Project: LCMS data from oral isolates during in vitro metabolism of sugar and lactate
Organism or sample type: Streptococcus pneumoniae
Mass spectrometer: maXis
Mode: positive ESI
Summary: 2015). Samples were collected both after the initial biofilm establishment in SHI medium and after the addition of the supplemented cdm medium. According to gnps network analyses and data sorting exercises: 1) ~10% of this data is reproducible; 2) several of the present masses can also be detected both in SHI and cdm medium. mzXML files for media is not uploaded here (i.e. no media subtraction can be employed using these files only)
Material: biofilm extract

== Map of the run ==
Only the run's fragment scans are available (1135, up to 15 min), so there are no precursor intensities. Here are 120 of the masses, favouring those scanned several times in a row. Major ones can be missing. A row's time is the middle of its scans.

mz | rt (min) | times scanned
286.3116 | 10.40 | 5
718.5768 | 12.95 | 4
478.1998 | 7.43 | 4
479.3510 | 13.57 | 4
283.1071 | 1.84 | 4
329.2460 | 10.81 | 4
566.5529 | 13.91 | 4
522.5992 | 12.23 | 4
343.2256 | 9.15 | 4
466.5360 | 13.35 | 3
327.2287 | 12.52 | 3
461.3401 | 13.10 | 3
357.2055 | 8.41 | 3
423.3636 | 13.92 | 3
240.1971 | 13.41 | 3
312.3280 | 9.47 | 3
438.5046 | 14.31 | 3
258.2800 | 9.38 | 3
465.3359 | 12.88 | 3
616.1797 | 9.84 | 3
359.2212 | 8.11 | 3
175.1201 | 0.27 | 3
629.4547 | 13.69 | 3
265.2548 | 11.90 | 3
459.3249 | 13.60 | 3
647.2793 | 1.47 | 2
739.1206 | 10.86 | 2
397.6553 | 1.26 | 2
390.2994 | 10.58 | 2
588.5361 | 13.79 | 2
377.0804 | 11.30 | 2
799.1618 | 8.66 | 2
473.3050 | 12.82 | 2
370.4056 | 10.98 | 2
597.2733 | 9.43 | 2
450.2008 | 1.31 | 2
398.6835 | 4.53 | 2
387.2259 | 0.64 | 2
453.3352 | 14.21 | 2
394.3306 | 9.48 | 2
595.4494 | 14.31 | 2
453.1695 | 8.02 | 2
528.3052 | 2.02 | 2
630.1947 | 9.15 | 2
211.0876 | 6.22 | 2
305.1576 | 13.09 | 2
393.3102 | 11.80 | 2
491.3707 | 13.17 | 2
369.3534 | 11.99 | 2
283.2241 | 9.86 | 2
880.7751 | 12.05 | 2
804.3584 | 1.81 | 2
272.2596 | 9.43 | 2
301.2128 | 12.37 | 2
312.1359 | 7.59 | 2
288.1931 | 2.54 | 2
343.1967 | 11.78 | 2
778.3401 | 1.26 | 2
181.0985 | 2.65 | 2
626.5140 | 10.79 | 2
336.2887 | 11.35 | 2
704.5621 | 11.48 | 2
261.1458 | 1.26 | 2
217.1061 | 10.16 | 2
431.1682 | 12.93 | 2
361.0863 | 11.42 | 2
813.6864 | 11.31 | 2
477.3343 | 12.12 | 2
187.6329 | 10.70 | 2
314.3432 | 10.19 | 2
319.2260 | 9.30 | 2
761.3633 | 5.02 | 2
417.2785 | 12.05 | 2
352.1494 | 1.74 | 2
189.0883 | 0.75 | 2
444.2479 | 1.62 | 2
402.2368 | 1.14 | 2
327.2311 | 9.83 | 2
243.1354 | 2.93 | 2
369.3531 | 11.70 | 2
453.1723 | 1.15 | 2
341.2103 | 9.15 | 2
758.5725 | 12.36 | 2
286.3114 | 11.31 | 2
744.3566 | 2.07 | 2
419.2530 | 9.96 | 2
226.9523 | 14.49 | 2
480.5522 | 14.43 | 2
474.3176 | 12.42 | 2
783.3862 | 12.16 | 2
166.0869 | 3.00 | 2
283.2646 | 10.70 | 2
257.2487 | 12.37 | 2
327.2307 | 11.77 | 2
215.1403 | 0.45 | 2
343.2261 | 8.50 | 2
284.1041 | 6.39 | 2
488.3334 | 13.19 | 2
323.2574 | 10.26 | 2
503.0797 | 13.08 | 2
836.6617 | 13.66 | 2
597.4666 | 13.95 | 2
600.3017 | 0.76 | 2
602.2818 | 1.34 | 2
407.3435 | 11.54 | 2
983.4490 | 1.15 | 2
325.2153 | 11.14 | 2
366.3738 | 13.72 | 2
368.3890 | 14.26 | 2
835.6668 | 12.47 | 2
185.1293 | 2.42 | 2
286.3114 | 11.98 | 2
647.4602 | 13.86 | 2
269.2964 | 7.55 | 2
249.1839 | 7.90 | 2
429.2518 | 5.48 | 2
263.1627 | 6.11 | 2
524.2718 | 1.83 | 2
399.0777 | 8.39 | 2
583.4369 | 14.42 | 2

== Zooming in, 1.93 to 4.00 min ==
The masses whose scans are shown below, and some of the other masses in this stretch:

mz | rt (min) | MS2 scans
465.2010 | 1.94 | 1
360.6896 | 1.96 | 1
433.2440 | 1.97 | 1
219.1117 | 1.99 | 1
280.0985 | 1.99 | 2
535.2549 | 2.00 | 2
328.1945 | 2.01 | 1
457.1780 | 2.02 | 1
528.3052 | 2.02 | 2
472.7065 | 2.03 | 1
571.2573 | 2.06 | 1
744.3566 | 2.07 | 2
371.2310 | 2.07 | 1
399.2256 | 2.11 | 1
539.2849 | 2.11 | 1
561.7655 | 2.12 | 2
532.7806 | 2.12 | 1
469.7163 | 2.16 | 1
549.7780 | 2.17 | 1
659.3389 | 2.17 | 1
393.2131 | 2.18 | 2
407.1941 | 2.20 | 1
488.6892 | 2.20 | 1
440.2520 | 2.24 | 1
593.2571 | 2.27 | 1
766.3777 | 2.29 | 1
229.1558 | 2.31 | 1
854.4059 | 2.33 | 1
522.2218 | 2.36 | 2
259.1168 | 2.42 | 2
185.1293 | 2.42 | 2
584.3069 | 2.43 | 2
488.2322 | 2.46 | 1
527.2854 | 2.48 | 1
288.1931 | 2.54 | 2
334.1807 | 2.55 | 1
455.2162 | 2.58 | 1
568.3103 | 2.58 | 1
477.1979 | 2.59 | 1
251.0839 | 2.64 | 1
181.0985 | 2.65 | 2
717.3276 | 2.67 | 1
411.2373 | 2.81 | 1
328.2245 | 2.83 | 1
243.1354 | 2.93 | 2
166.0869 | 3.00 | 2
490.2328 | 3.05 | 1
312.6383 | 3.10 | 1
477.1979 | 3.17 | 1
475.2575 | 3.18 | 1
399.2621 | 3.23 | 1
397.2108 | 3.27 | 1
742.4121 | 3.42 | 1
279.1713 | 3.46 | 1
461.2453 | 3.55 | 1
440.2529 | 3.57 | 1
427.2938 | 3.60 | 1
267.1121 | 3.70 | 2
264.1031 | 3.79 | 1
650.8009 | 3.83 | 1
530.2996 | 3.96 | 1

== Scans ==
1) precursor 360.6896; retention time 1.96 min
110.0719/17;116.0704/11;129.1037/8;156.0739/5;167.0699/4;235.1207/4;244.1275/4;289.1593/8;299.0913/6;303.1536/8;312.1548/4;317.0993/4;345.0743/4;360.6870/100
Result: Fragments with one fitting formula: 129.1037 C6H13N2O+, 116.0704 C5H10NO2+. No confident formula. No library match.

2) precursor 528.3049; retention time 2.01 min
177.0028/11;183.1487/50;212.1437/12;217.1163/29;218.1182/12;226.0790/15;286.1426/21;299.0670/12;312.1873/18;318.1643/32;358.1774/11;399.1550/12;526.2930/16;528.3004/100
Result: Best ion formula, uncertain: C24H42N5O8+. This spectrum alone may not be enough to confirm it.
Assigned peaks:
  183.1487 C10H19N2O+
  212.1437 C15H18N+
  286.1426 C17H20NO3+
  528.3004 C24H42N5O8+ precursor

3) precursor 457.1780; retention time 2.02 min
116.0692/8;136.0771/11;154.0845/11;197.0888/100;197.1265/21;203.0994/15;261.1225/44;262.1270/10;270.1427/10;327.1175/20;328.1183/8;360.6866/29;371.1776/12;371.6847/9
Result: Precursor loses C3H2O3 to 371.1776. Fragments with one fitting formula: 116.0692 C5H10NO2+. No confident formula. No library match.

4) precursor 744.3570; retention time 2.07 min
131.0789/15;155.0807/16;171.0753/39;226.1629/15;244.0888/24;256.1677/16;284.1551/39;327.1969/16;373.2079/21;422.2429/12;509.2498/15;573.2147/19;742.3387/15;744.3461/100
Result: No confident formula. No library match.

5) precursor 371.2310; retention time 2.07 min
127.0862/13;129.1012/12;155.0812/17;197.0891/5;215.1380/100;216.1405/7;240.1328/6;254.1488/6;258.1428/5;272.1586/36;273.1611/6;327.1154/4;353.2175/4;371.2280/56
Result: Ion C17H31N4O5+, likely [M+H]+ of C17H30N4O5; structure open. Likely class: Polypeptides.
Possible structures for C17H30N4O5 [M+H]+ (probability):
  CC(C)C(N)C(=O)NCC(=O)N1CCCC1C(=O)NC(C(=O)O)C(C)C (in silico): 22%
  something else: 78%
Assigned peaks:
  127.0862 C6H11N2O+
  129.1012 C6H13N2O+
  155.0812 C7H11N2O2+
  197.0891 C4H13N4O5+
  215.1380 C10H19N2O3+
  240.1328 C11H18N3O3+
  254.1488 C12H20N3O3+
  258.1428 C11H20N3O4+
  272.1586 C12H22N3O4+ (loss of C5H9NO)
  353.2175 C17H29N4O4+ (loss of H2O)
  371.2280 C17H31N4O5+ precursor

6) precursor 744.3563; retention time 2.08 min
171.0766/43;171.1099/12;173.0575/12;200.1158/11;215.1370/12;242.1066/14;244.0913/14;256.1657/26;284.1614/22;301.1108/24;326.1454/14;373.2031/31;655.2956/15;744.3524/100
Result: No confident formula. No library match.

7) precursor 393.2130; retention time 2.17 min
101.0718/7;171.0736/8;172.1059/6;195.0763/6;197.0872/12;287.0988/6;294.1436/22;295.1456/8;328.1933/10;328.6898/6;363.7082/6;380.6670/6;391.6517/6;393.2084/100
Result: Ion C17H30N4NaO5+, likely [M+Na]+ of C17H30N4O5; structure open. Likely class: Polypeptides. This ion alone may not settle the call.
Assigned peaks:
  101.0718 C4H9N2O+
  393.2084 C17H30N4NaO5+ precursor

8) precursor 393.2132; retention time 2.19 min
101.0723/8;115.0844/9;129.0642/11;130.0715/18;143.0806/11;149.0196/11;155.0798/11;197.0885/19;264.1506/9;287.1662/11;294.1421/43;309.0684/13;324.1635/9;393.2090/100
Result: Ion C17H30N4NaO5+, likely [M+Na]+ of C17H30N4O5; structure open. This ion alone may not settle the call.
Assigned peaks:
  101.0723 C4H9N2O+
  287.1662 C10H24N4NaO4+
  393.2090 C17H30N4NaO5+ precursor

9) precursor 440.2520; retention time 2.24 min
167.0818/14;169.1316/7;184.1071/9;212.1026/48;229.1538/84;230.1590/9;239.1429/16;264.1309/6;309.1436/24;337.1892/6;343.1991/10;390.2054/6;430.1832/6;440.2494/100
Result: Ion C20H34N5O6+, likely [M+H]+ of C20H33N5O6; structure open.
Assigned peaks:
  167.0818 C8H11N2O2+
  184.1071 C8H14N3O2+
  212.1026 C9H14N3O3+
  229.1538 C11H21N2O3+
  239.1429 C17H19O+
  309.1436 C15H21N2O5+
  343.1991 C15H27N4O5+ (loss of C5H7NO)
  440.2494 C20H34N5O6+ precursor

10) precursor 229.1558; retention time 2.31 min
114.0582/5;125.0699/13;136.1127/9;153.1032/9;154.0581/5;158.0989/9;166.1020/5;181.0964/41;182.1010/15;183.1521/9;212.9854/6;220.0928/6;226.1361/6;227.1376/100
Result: Formula candidates: C11H21N2O3+ 0.60. The first would be C11H20N2O3 as [M+H]+. If C11H21N2O3+: fragments: 181.0964 C9H13N2O2+, 153.1032 C8H13N2O+, 136.1127 C9H14N+, 125.0699 C6H9N2O+. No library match.

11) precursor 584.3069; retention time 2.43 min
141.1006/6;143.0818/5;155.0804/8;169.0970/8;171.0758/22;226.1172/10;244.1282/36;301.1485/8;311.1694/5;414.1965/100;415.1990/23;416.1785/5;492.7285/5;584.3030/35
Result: Best ion formula, uncertain: C25H42N7O9+.
Assigned peaks:
  143.0818 C6H11N2O2+
  155.0804 C7H11N2O2+
  169.0970 C8H13N2O2+
  171.0758 C7H11N2O3+
  226.1172 C10H16N3O3+
  416.1785 C16H26N5O8+
  584.3030 C25H42N7O9+ precursor

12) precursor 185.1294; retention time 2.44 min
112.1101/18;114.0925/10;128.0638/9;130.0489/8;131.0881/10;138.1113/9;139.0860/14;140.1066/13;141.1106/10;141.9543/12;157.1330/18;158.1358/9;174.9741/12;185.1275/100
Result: Best ion formula, uncertain: C9H17N2O2+.

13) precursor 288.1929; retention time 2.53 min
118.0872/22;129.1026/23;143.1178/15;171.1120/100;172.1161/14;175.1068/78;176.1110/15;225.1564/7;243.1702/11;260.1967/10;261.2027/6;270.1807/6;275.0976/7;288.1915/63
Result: Ion C13H26N3O4+, likely [M+H]+ of C13H25N3O4; structure open.
Possible structures for C13H25N3O4 [M+H]+ (probability):
  Ile-Gly-Val, CCC(C)C(N)C(=O)NCC(=O)NC(C(=O)O)C(C)C: 22%
  Gly-Ile-Val, CCC(C)C(NC(=O)CN)C(=O)NC(C(=O)O)C(C)C: 6%
  Leu-Gly-Val, CC(C)CC(N)C(=O)NCC(=O)NC(C(=O)O)C(C)C: 6%
  something else: 66%
Assigned peaks:
  118.0872 C5H12NO2+
  129.1026 C6H13N2O+
  143.1178 C7H15N2O+
  171.1120 C8H15N2O2+
  175.1068 C7H15N2O3+
  243.1702 C12H23N2O3+ (loss of CH3NO)
  260.1967 C12H26N3O3+ (loss of CO)
  270.1807 C13H24N3O3+ (loss of H2O)
  288.1915 C13H26N3O4+ precursor

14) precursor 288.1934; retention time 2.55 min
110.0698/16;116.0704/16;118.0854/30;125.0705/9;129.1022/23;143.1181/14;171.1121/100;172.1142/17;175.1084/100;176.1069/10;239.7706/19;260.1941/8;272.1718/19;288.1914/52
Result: Best ion formula, uncertain: C13H26N3O4+.
Possible structures for C13H25N3O4 [M+H]+ (probability):
  Ile-Gly-Val, CCC(C)C(N)C(=O)NCC(=O)NC(C(=O)O)C(C)C: 19%
  Gly-Ile-Val, CCC(C)C(NC(=O)CN)C(=O)NC(C(=O)O)C(C)C: 5%
  Leu-Gly-Val, CC(C)CC(N)C(=O)NCC(=O)NC(C(=O)O)C(C)C: 3%
  something else: 73%
Assigned peaks:
  110.0698 C5H8N3+
  116.0704 C5H10NO2+
  118.0854 C5H12NO2+
  125.0705 C6H9N2O+
  129.1022 C6H13N2O+
  143.1181 C7H15N2O+
  171.1121 C8H15N2O2+
  175.1084 C7H15N2O3+
  176.1069 C11H14NO+
  260.1941 C12H26N3O3+ (loss of CO)
  288.1914 C13H26N3O4+ precursor

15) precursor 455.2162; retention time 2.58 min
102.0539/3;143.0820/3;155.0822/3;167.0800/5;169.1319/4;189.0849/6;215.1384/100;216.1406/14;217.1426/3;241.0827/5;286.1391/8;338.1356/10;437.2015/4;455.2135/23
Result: Ion C20H31N4O8+, likely [M+H]+ of C20H30N4O8; structure open. Likely class: Polypeptides.
Possible structures for C20H30N4O8 [M+H]+ (probability):
  CC(C)C(NC(=O)C1CCCN1C(=O)C(CCC(=O)O)NC(=O)C1CCC(=O)N1)C(=O)O (in silico): 22%
  something else: 78%
Assigned peaks:
  167.0800 C8H11N2O2+
  189.0849 C7H13N2O4+
  215.1384 C10H19N2O3+
  286.1391 C12H20N3O5+
  338.1356 C15H20N3O6+
  455.2135 C20H31N4O8+ precursor

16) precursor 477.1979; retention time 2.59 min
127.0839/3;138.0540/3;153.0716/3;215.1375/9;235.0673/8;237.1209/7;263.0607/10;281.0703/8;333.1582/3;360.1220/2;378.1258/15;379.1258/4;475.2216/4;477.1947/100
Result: Comes out with scan 15, and the two masses fit one molecule, C20H30N4O8, as [M+H]+ there and [M+Na]+ here. That would make the ion C20H30N4NaO8+.
Assigned peaks:
  127.0839 C4H12N2NaO+
  360.1220 C17H18N3O6+
  477.1947 C20H30N4NaO8+ precursor

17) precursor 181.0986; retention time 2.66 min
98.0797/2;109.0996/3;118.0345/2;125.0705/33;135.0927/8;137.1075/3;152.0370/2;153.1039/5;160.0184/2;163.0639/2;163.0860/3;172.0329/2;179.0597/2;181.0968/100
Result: Best ion formula, uncertain: C9H13N2O2+.
Assigned peaks:
  109.0996 C8H13+ (loss of CN2O2)
  125.0705 C6H9N2O+ (loss of C3H4O)
  135.0927 C8H11N2+ (loss of CH2O2)
  137.1075 C8H13N2+ (loss of CO2)
  163.0860 C9H11N2O+ (loss of H2O)
  181.0968 C9H13N2O2+ precursor

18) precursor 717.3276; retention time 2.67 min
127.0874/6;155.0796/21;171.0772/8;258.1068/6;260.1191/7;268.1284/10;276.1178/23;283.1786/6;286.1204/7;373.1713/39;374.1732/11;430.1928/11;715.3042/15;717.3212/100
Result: No confident formula. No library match.

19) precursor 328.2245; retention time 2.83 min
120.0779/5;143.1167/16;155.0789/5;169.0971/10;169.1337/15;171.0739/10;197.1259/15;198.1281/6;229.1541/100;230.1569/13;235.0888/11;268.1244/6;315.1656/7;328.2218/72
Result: Ion C16H30N3O4+, likely [M+H]+ of C16H29N3O4; structure open.
Possible structures for C16H29N3O4 [M+H]+ (probability):
  CCC(C)C(NC(=O)C1CCCN1C(=O)C(N)C(C)C)C(=O)O: 29%
  Diprotin B, CC(C)CC(NC(=O)C1CCCN1C(=O)C(N)C(C)C)C(=O)O: 26%
  something else: 45%
Assigned peaks:
  143.1167 C7H15N2O+
  169.0971 C8H13N2O2+
  169.1337 C9H17N2O+
  197.1259 C10H17N2O2+
  229.1541 C11H21N2O3+ (loss of C5H9NO)
  328.2218 C16H30N3O4+ precursor

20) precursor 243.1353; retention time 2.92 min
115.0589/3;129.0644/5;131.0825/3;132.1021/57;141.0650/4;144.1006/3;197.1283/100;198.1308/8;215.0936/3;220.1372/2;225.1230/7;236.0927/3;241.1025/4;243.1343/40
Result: The ion is C11H19N2O4+.
Possible structures for C11H18N2O4 [M+H]+ (probability):
  Pyroglutamylleucine, CC(C)CC(NC(=O)C1CCC(=O)N1)C(=O)O: 26%
  something else: 74%
Assigned peaks:
  129.0644 C5H9N2O2+
  132.1021 C6H14NO2+
  141.0650 C6H9N2O2+
  197.1283 C10H17N2O2+ (loss of CH2O2)
  225.1230 C11H17N2O3+ (loss of H2O)
  243.1343 C11H19N2O4+ precursor

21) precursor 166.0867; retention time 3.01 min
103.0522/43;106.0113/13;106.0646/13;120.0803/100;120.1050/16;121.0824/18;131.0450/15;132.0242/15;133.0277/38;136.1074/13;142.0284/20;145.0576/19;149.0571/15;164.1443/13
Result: Ion C9H12NO2+, likely [M+H]+ of C9H11NO2; structure open. Much of the strong signal is not assigned to this ion.

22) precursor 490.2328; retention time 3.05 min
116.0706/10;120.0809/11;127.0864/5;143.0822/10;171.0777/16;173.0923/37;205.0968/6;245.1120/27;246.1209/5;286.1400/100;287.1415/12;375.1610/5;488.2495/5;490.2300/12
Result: Ion C23H32N5O7+, likely [M+H]+ of C23H31N5O7; structure open.
Possible structures for C23H31N5O7 [M+H]+ (probability):
  Gly-Phe-Hyp-Gly-Pro, NCC(=O)NC(Cc1ccccc1)C(=O)N1CC(O)CC1C(=O)NCC(=O)N1CCCC1C(=O)O: 45%
  something else: 55%
Assigned peaks:
  116.0706 C5H10NO2+
  120.0809 C8H10N+
  127.0864 C6H11N2O+
  143.0822 C6H11N2O2+
  171.0777 C7H11N2O3+
  173.0923 C7H13N2O3+
  205.0968 C11H13N2O2+
  245.1120 C10H17N2O5+
  375.1610 C18H23N4O5+
  490.2300 C23H32N5O7+ precursor

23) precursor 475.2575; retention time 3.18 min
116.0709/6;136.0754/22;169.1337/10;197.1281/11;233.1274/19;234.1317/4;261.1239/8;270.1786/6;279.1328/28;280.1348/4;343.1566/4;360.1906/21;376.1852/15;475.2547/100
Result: Ion C24H35N4O6+, likely [M+H]+ of C24H34N4O6; structure open. Likely class: Polypeptides.
Possible structures for C24H34N4O6 [M+H]+ (probability):
  CC(C)C(N)C(=O)N1CCCC1C(=O)NC(Cc1ccc(O)cc1)C(=O)N1CCCC1C(=O)O (in silico): 19%
  something else: 81%
Assigned peaks:
  116.0709 C5H10NO2+
  136.0754 C8H10NO+
  169.1337 C9H17N2O+
  197.1281 C10H17N2O2+
  233.1274 C13H17N2O2+
  270.1786 C13H24N3O3+
  279.1328 C14H19N2O4+
  360.1906 C19H26N3O4+
  376.1852 C19H26N3O5+ (loss of C5H9NO)
  475.2547 C24H35N4O6+ precursor

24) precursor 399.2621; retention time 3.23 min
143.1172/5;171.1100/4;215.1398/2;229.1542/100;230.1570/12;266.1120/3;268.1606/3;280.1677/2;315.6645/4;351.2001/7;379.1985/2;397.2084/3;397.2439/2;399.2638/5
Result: Ion C19H35N4O5+, likely [M+H]+ of C19H34N4O5; structure open.
Possible structures for C19H34N4O5 [M+H]+ (probability):
  CCC(C)C(NC(=O)C1CCCN1C(=O)C(NC(=O)C(C)N)C(C)C)C(=O)O: 10%
  something else: 90%
Assigned peaks:
  143.1172 C7H15N2O+
  229.1542 C11H21N2O3+
  351.2001 C17H27N4O4+
  399.2638 C19H35N4O5+ precursor

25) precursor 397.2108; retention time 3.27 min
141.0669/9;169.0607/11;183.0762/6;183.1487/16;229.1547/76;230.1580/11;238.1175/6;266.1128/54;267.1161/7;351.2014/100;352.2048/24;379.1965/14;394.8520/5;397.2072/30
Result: Ion C18H29N4O6+, likely [M+H]+ of C18H28N4O6; structure open. Likely class: Polypeptides.
Possible structures for C18H28N4O6 [M+H]+ (probability):
  CCC(C)C(NC(=O)C1CCCN1C(=O)CNC(=O)C1CCC(=O)N1)C(=O)O (in silico): 18%
  CC(C)CC(NC(=O)C1CCCN1C(=O)CNC(=O)C1CCC(=O)N1)C(=O)O (in silico): 5%
  something else: 77%
Assigned peaks:
  141.0669 C6H9N2O2+
  169.0607 C7H9N2O3+
  183.0762 C8H11N2O3+
  183.1487 C10H19N2O+
  229.1547 C11H21N2O3+
  238.1175 C11H16N3O3+
  266.1128 C12H16N3O4+
  351.2014 C17H27N4O4+ (loss of CH2O2)
  379.1965 C18H27N4O5+ (loss of H2O)
  397.2072 C18H29N4O6+ precursor

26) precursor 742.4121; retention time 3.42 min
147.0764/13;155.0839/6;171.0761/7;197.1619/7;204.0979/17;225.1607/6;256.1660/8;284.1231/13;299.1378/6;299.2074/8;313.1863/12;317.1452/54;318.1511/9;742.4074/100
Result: Best ion formula, uncertain: C32H56N9O11+.
Assigned peaks:
  147.0764 C5H11N2O3+
  155.0839 C12H11+
  171.0761 C7H11N2O3+
  299.2074 C14H27N4O3+
  742.4074 C32H56N9O11+ precursor

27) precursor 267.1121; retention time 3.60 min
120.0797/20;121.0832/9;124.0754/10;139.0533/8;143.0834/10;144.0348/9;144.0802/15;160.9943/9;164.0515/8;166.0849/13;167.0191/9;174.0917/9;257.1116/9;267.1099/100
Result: Ion C14H16N2NaO2+, likely [M+Na]+ of C14H16N2O2; structure open. This ion alone may not settle the call.
Assigned peaks:
  124.0754 C7H10NO+
  144.0802 C10H10N+
  174.0917 C11H12NO+ (loss of C3H4NNaO)
  267.1099 C14H16N2NaO2+ precursor

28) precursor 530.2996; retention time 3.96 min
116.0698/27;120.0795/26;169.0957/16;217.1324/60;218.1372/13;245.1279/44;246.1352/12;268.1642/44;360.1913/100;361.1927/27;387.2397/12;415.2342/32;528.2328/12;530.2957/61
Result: Best ion formula, uncertain: C27H40N5O6+.
Possible structures for C27H39N5O6 [M+H]+ (probability):
  CC(NC(=O)C(N)C(C)C)C(=O)N1CCCC1C(=O)NC(Cc1ccccc1)C(=O)N1CCCC1C(=O)O: 6%
  CNCCCCC(NC=O)C(=O)N1CCCC1C(=O)NC(Cc1ccccc1)C(=O)N1CCCC1C(=O)O (in silico): 5%
  CC(C)CC(N)C(=O)NCC(=O)N1CCCC1C(=O)NC(Cc1ccccc1)C(=O)N1CCCC1C(=O)O (in silico): 3%
  something else: 86%
Assigned peaks:
  116.0698 C5H10NO2+
  120.0795 C8H10N+
  169.0957 C8H13N2O2+
  217.1324 C13H17N2O+
  245.1279 C14H17N2O2+
  268.1642 C13H22N3O3+
  415.2342 C22H31N4O4+
  530.2957 C27H40N5O6+ precursor

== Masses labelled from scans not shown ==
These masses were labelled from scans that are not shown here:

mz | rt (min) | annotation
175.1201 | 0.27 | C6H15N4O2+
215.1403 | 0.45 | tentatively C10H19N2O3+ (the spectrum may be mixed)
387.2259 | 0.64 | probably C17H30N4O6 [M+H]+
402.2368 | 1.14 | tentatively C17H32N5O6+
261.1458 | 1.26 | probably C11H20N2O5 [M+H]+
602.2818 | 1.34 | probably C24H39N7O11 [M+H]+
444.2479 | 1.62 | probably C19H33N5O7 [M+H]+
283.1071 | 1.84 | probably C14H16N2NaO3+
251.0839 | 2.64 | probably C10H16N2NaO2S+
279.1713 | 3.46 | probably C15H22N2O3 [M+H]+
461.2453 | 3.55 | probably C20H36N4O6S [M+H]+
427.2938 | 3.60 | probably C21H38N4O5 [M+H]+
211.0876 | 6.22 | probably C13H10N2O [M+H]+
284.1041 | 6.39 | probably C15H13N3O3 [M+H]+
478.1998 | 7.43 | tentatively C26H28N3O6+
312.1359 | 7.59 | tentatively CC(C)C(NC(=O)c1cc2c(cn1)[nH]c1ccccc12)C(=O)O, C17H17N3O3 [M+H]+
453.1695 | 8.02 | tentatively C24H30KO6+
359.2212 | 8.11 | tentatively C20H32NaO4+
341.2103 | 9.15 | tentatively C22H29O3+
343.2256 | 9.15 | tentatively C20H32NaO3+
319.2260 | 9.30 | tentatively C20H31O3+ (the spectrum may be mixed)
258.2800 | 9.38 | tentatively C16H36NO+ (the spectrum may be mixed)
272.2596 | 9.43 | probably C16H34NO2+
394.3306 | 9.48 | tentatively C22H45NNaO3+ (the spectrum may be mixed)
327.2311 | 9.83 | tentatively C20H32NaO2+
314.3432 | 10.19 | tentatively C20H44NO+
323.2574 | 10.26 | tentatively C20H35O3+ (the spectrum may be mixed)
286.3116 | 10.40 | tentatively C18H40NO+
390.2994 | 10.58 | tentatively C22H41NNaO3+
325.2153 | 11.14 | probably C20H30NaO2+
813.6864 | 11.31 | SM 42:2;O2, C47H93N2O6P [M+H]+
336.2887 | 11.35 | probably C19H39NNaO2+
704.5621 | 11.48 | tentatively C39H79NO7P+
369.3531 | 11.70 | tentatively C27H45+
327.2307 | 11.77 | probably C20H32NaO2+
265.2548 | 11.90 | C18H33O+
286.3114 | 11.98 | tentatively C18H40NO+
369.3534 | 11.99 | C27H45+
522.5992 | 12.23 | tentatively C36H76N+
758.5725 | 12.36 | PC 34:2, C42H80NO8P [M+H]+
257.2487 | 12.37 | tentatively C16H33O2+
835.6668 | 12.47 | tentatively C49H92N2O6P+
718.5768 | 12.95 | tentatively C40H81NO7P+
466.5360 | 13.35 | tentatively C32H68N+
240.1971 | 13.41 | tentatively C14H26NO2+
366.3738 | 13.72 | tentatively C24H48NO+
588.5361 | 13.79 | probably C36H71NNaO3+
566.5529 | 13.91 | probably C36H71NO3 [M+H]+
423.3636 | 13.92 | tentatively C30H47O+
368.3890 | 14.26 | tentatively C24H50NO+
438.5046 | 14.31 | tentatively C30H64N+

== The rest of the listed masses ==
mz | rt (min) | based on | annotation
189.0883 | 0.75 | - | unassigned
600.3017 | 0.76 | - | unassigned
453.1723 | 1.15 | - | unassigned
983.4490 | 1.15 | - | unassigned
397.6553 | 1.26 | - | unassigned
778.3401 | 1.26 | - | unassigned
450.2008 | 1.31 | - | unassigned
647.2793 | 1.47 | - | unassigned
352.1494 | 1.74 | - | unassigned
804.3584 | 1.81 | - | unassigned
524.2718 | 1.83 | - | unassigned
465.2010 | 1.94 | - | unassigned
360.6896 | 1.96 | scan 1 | unassigned
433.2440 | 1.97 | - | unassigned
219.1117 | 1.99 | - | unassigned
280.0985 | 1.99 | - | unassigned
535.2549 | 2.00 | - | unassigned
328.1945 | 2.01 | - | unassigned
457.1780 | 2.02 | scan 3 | unassigned
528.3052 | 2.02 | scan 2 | tentatively C24H42N5O8+
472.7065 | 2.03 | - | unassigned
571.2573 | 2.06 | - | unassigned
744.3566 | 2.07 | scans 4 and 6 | unassigned
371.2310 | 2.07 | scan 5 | probably C17H30N4O5 [M+H]+
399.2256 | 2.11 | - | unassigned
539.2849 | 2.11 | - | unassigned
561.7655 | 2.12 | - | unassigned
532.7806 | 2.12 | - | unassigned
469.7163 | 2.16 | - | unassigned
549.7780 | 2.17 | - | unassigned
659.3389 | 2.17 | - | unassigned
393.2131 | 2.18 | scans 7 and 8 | probably C17H30N4O5 [M+Na]+
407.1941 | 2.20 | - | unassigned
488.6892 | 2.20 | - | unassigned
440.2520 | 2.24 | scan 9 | probably C20H33N5O6 [M+H]+
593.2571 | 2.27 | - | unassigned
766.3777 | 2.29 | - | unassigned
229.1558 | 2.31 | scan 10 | unassigned
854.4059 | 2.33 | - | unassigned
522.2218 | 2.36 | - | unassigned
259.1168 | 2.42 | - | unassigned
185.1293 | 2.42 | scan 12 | tentatively C9H17N2O2+
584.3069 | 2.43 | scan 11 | tentatively C25H42N7O9+
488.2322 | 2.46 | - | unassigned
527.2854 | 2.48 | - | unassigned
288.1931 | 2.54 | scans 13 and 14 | probably C13H25N3O4 [M+H]+
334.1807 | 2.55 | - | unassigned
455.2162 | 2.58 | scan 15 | probably C20H30N4O8 [M+H]+
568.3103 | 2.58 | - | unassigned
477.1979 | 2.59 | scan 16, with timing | probably [M+Na]+ of the molecule that gives 455.2162 (C20H30N4O8)
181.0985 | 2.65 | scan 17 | tentatively C9H13N2O2+
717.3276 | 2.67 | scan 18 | unassigned
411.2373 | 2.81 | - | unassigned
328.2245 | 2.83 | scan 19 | probably C16H29N3O4 [M+H]+
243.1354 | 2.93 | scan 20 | C11H19N2O4+
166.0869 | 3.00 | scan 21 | probably C9H11NO2 [M+H]+ (the spectrum may be mixed)
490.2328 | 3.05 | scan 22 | probably C23H31N5O7 [M+H]+
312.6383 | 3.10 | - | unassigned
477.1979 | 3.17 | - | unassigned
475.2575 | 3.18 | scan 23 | probably C24H34N4O6 [M+H]+
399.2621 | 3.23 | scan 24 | probably C19H34N4O5 [M+H]+
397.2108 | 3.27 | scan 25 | probably C18H28N4O6 [M+H]+
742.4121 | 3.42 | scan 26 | tentatively C32H56N9O11+
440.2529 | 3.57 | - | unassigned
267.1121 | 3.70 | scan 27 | probably C14H16N2O2 [M+Na]+
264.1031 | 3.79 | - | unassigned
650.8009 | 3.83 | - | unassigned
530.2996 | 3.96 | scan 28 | tentatively C27H40N5O6+
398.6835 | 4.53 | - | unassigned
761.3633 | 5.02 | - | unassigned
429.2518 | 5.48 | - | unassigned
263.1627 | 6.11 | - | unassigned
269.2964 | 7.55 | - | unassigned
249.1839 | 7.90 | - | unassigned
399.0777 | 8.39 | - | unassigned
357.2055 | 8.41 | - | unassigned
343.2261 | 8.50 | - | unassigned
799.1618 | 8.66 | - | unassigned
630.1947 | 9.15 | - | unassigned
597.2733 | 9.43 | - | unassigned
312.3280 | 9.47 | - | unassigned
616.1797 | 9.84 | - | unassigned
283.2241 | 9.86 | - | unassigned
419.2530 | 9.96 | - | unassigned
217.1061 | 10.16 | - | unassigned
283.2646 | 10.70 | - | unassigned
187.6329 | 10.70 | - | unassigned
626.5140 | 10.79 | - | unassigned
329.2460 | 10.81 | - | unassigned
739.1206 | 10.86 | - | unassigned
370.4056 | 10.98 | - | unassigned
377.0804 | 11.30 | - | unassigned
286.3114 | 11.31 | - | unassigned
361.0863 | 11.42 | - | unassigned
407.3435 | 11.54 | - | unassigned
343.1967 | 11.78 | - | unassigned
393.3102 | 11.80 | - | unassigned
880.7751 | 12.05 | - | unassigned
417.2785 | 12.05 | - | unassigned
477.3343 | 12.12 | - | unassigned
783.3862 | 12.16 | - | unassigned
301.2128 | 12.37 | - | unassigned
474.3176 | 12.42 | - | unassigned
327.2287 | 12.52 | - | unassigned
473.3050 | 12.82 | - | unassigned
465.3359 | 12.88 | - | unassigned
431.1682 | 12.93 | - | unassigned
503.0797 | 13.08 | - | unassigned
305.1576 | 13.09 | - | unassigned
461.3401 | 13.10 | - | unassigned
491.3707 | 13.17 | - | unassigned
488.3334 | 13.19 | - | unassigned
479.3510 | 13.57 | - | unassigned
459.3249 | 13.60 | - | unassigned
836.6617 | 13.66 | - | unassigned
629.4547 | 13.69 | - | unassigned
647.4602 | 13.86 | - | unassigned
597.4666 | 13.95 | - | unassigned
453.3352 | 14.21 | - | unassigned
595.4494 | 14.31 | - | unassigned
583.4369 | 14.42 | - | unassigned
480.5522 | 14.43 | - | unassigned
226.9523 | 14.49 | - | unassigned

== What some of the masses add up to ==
- At 2.58 min, 2 masses probably come from one molecule, C20H30N4O8: 455.2162 [M+H]+ and 477.1979 [M+Na]+.